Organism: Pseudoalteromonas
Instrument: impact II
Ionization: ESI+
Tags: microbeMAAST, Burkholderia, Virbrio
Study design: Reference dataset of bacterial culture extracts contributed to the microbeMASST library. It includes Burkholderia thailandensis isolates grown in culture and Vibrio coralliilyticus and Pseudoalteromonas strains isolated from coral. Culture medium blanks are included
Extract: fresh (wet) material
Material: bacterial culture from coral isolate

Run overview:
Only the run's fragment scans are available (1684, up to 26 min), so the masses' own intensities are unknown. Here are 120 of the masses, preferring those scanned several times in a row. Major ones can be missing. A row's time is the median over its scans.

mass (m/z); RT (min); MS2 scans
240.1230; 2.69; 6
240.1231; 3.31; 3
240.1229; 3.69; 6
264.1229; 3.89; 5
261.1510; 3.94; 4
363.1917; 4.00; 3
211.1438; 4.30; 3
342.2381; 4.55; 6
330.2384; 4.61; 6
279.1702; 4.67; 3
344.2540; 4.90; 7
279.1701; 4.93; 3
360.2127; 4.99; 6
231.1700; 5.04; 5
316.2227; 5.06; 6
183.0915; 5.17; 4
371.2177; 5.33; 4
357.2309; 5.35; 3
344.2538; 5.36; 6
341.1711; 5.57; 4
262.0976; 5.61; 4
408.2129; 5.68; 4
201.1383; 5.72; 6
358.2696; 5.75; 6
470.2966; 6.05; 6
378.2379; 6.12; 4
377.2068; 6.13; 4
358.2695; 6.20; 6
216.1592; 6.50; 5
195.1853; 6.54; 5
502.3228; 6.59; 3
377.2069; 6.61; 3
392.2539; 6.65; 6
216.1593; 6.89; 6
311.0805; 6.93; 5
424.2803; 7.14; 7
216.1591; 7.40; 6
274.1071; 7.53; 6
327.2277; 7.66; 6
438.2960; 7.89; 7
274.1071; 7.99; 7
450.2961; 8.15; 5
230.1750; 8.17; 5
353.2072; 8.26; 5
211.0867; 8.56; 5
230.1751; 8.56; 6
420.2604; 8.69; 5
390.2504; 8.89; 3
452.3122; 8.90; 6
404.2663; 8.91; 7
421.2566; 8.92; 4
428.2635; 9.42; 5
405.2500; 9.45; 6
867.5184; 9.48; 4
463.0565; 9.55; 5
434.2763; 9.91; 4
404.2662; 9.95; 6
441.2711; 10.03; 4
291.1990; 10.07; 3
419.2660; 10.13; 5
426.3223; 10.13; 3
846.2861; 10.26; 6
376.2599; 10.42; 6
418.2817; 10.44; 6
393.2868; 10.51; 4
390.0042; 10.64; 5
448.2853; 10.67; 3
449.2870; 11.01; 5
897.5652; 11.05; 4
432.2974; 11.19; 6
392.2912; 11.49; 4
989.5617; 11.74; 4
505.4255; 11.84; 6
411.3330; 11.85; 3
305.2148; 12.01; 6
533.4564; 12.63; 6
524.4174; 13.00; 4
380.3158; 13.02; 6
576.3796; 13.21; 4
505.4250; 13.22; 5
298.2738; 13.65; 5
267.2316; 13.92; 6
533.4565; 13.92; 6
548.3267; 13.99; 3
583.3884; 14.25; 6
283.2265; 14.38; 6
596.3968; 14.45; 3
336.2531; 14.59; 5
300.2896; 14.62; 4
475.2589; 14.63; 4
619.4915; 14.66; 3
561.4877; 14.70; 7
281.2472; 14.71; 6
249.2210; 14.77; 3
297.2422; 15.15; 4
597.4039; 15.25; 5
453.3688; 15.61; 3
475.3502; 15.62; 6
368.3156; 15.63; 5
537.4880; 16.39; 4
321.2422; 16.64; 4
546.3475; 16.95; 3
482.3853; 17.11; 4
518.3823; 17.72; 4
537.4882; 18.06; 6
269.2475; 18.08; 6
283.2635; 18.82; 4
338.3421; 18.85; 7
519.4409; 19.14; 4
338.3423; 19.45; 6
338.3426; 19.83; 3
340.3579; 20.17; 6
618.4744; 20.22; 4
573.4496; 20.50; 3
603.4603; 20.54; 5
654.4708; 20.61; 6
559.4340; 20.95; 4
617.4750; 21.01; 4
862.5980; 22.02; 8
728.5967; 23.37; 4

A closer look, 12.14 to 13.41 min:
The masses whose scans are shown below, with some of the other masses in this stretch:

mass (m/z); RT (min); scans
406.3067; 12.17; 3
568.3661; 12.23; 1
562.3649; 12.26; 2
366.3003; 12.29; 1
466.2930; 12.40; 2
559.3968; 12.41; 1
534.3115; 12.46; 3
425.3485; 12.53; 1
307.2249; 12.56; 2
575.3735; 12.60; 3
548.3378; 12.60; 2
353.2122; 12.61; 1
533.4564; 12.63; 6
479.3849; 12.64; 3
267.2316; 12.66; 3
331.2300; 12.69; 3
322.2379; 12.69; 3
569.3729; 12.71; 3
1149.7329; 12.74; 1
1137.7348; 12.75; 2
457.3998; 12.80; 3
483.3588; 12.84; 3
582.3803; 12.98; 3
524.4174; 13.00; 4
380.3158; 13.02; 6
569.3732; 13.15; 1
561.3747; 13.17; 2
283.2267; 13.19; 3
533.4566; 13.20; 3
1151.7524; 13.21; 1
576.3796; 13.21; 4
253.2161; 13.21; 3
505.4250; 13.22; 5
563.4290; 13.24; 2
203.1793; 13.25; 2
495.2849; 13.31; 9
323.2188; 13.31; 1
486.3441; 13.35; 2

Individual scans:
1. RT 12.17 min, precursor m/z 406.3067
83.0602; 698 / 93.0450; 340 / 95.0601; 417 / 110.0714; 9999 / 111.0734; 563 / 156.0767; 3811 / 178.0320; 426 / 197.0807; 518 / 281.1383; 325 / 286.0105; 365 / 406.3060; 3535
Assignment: Likely formula C23H39N3O3 ([M+H]+, ion C23H40N3O3+). Confidence 0.98.

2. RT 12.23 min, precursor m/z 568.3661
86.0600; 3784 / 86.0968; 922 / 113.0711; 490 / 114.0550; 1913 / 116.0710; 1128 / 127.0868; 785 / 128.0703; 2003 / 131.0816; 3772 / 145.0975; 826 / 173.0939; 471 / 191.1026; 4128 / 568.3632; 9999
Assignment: Fragments with one fitting formula: 131.0816 C5H11N2O2+, 128.0703 C6H10NO2+, 116.0710 C5H10NO2+, 114.0550 C5H8NO2+, 86.0600 C4H8NO+.

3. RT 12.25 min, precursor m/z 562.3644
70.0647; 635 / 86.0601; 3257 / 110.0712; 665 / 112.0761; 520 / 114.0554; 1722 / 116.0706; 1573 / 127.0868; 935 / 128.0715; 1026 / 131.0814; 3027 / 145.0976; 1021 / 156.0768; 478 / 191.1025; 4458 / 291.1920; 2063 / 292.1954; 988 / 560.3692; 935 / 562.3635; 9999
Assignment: Fragments with one fitting formula: 131.0814 C5H11N2O2+, 127.0868 C6H11N2O+, 116.0706 C5H10NO2+, 114.0554 C5H8NO2+, 86.0601 C4H8NO+.

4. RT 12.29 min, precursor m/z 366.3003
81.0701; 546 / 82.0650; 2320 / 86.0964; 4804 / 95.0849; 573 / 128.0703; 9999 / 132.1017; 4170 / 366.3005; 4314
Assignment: Likely the lipid FA 16:2 amide of leucine (C22H39NO3, [M+H]+). Confidence 0.79.

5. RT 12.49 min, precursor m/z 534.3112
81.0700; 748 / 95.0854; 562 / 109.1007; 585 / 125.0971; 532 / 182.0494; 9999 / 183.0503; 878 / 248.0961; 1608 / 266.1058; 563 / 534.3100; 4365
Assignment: Fragments with one fitting formula: 109.1007 C8H13+, 95.0854 C7H11+, 81.0700 C6H9+.

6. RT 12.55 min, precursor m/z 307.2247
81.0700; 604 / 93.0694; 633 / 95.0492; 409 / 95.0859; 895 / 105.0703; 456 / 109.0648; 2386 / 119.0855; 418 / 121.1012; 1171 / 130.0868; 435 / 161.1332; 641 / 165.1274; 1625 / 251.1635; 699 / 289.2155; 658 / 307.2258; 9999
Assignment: Tentative composition C19H31O3+. Confidence 0.59.

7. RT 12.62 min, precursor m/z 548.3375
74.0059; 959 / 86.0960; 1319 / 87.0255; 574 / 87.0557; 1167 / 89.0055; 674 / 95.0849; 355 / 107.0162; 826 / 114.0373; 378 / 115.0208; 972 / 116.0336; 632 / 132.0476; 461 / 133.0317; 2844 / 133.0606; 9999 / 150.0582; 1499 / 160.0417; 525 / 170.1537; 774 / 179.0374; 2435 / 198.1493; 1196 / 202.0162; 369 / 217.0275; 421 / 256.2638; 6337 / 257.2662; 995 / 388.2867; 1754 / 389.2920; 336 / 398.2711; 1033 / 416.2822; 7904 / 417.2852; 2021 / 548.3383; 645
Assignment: Tentative composition C26H50N3O7S+. Confidence 0.77.

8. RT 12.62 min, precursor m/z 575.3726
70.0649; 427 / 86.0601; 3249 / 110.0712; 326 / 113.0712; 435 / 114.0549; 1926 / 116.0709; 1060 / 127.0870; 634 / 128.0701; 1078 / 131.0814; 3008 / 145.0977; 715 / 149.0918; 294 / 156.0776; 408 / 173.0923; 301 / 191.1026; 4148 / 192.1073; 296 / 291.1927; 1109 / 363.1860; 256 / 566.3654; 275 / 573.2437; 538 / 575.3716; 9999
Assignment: Fragments with one fitting formula: 131.0814 C5H11N2O2+, 127.0870 C6H11N2O+, 116.0709 C5H10NO2+, 114.0549 C5H8NO2+, 86.0601 C4H8NO+.

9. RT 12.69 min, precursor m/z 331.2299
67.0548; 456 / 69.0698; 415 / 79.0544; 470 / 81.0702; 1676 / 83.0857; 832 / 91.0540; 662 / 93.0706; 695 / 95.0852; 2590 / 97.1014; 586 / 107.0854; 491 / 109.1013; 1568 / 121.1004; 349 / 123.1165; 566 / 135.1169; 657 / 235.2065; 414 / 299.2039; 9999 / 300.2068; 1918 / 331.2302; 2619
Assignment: Losses from the precursor: CH4O to 299.2039. Fragments with one fitting formula: 109.1013 C8H13+, 95.0852 C7H11+, 91.0540 C7H7+, 83.0857 C6H11+, 81.0702 C6H9+. Tentative formulas, best first: C18H35O3S+, score 0.46.

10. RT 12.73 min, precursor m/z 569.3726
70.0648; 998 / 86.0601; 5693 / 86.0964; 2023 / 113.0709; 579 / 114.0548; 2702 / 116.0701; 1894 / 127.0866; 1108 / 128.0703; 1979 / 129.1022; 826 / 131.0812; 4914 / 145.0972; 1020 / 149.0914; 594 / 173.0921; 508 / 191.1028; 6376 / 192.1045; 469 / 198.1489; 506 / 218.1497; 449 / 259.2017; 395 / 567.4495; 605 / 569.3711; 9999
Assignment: Fragments with one fitting formula: 131.0812 C5H11N2O2+, 128.0703 C6H10NO2+, 114.0548 C5H8NO2+, 86.0964 C5H12N+, 86.0601 C4H8NO+. Commonly read as 86.0964 (leucine or isoleucine immonium), though other structures fit.

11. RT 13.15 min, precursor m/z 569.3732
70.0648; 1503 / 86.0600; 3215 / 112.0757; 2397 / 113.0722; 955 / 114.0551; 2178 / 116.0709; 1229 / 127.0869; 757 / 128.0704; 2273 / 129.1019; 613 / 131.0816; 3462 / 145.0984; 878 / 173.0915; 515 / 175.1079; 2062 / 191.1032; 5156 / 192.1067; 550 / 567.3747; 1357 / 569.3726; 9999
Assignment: Fragments with one fitting formula: 131.0816 C5H11N2O2+, 128.0704 C6H10NO2+, 114.0551 C5H8NO2+, 112.0757 C6H10NO+, 86.0600 C4H8NO+.

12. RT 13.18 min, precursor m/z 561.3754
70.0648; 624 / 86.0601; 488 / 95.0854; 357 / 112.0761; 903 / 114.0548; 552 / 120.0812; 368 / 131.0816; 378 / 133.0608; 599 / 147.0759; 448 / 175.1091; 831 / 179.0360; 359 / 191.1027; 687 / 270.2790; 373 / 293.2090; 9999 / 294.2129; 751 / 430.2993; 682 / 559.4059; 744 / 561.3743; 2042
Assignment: Fragments with one fitting formula: 114.0548 C5H8NO2+, 112.0761 C6H10NO+, 70.0648 C4H8N+.

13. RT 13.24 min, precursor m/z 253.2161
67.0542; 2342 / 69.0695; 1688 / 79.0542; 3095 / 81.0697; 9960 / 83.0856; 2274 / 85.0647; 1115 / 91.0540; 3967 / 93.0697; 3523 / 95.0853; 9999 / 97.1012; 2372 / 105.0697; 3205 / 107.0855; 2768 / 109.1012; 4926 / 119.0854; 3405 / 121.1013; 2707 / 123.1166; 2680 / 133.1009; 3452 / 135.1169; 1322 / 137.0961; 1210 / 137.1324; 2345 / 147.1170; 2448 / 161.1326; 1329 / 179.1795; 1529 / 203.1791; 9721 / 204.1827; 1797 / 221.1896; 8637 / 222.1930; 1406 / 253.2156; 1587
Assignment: Fragment formulas: 203.1791 C15H23+, 95.0853 C7H11+, 81.0697 C6H9+. Ion formula C16H29O2+; adduct and structure open. Confidence 1.00.

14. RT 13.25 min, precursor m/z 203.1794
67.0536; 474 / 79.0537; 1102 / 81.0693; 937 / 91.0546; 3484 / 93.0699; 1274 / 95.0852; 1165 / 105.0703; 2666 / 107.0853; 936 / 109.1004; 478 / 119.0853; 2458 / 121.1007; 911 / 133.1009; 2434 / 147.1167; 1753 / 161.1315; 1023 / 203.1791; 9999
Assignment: Fragment formulas: 119.0853 C9H11+, 105.0703 C8H9+, 91.0546 C7H7+. Ion formula C15H23+; adduct and structure open. Confidence 1.00.

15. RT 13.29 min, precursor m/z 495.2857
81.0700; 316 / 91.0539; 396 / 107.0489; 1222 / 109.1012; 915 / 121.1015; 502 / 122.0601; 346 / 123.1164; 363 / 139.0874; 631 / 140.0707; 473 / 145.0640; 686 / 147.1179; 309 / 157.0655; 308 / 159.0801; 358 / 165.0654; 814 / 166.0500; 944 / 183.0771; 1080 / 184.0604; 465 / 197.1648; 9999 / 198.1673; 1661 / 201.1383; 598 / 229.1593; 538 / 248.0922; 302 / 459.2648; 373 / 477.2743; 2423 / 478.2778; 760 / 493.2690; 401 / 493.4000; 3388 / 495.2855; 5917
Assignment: Likely formula C29H38N2O5 ([M+H]+, ion C29H39N2O5+). Confidence 0.96.
Candidates for C29H38N2O5 [M+H]+, with the chance of each: 8% Ikarugamycin epoxide, CCC1C(C)CC2C3CC4C=CC(O)=C5C(=O)NC(CCCNC(=O)C=CCC4C3C3OC3C12)C5=O; 4% Xanthobaccin C, CCC1CC2CC3C4CC=CC(=O)NCCCC5NC(=O)C(=C5O)C(=O)C=CC4CC(=O)C3C2C1C; 88% not listed

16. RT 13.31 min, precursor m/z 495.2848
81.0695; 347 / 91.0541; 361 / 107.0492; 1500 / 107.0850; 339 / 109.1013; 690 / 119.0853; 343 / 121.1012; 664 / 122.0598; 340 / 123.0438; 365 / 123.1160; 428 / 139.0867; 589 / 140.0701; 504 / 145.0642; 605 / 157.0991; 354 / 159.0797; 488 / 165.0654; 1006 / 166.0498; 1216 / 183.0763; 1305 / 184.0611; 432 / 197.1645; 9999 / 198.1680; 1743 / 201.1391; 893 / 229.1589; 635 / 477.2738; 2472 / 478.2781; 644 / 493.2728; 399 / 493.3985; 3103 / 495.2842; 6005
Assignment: Likely formula C29H38N2O5 ([M+H]+, ion C29H39N2O5+). Confidence 0.96.
Candidates for C29H38N2O5 [M+H]+, with the chance of each: 8% Ikarugamycin epoxide, CCC1C(C)CC2C3CC4C=CC(O)=C5C(=O)NC(CCCNC(=O)C=CCC4C3C3OC3C12)C5=O; 4% Xanthobaccin C, CCC1CC2CC3C4CC=CC(=O)NCCCC5NC(=O)C(=C5O)C(=O)C=CC4CC(=O)C3C2C1C; 88% not listed

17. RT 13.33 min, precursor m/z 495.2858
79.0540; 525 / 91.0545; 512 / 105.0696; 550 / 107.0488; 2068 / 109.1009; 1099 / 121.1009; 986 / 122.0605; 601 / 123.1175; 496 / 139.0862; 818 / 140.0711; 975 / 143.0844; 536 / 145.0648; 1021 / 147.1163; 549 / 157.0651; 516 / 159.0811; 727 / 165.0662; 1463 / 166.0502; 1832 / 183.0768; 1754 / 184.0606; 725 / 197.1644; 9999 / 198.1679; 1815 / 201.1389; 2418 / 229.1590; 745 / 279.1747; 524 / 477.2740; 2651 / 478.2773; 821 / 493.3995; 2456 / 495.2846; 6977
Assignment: Likely formula C29H38N2O5 ([M+H]+, ion C29H39N2O5+). Confidence 0.95.
Candidates for C29H38N2O5 [M+H]+, with the chance of each: 8% Ikarugamycin epoxide, CCC1C(C)CC2C3CC4C=CC(O)=C5C(=O)NC(CCCNC(=O)C=CCC4C3C3OC3C12)C5=O; 4% Xanthobaccin C, CCC1CC2CC3C4CC=CC(=O)NCCCC5NC(=O)C(=C5O)C(=O)C=CC4CC(=O)C3C2C1C; 88% not listed

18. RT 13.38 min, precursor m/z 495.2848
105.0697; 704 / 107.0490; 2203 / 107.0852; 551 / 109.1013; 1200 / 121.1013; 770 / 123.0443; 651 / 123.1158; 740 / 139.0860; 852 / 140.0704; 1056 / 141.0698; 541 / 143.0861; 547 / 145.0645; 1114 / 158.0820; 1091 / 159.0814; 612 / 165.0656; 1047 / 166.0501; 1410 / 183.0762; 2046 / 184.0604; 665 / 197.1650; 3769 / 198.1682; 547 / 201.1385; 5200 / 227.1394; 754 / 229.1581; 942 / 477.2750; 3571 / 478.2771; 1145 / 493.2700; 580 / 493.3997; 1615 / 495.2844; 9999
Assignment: Likely formula C29H38N2O5 ([M+H]+, ion C29H39N2O5+). Confidence 0.92.
Candidates for C29H38N2O5 [M+H]+, with the chance of each: 8% Ikarugamycin epoxide, CCC1C(C)CC2C3CC4C=CC(O)=C5C(=O)NC(CCCNC(=O)C=CCC4C3C3OC3C12)C5=O; 4% Xanthobaccin C, CCC1CC2CC3C4CC=CC(=O)NCCCC5NC(=O)C(=C5O)C(=O)C=CC4CC(=O)C3C2C1C; 88% not listed

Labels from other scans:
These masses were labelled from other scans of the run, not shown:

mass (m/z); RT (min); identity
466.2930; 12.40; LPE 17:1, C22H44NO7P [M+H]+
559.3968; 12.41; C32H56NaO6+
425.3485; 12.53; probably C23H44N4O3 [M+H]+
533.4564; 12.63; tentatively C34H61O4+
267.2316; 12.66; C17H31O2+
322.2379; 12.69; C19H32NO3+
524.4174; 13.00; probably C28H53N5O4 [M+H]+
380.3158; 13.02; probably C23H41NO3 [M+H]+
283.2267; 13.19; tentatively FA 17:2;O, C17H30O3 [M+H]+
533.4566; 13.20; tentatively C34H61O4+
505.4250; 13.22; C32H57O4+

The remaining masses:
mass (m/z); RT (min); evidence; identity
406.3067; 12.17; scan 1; probably C23H39N3O3 [M+H]+
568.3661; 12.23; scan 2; unlabelled
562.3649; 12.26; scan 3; unlabelled
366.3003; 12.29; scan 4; likely FA 16:2 amide of leucine, C22H39NO3 [M+H]+
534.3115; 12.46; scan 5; unlabelled
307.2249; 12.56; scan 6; tentatively C19H31O3+
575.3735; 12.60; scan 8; unlabelled
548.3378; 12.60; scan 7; tentatively C26H50N3O7S+
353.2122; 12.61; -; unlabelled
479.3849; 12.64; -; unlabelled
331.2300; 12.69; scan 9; unlabelled
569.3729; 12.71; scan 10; unlabelled
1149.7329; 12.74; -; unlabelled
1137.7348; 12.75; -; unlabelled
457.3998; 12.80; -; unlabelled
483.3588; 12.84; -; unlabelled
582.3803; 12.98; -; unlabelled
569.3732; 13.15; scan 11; unlabelled
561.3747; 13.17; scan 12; unlabelled
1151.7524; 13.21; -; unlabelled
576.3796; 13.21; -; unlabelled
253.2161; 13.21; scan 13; C16H29O2+
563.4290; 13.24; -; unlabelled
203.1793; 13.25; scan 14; C15H23+
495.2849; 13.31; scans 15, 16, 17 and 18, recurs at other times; probably C29H38N2O5 [M+H]+ (perhaps background, or a peak's tail)
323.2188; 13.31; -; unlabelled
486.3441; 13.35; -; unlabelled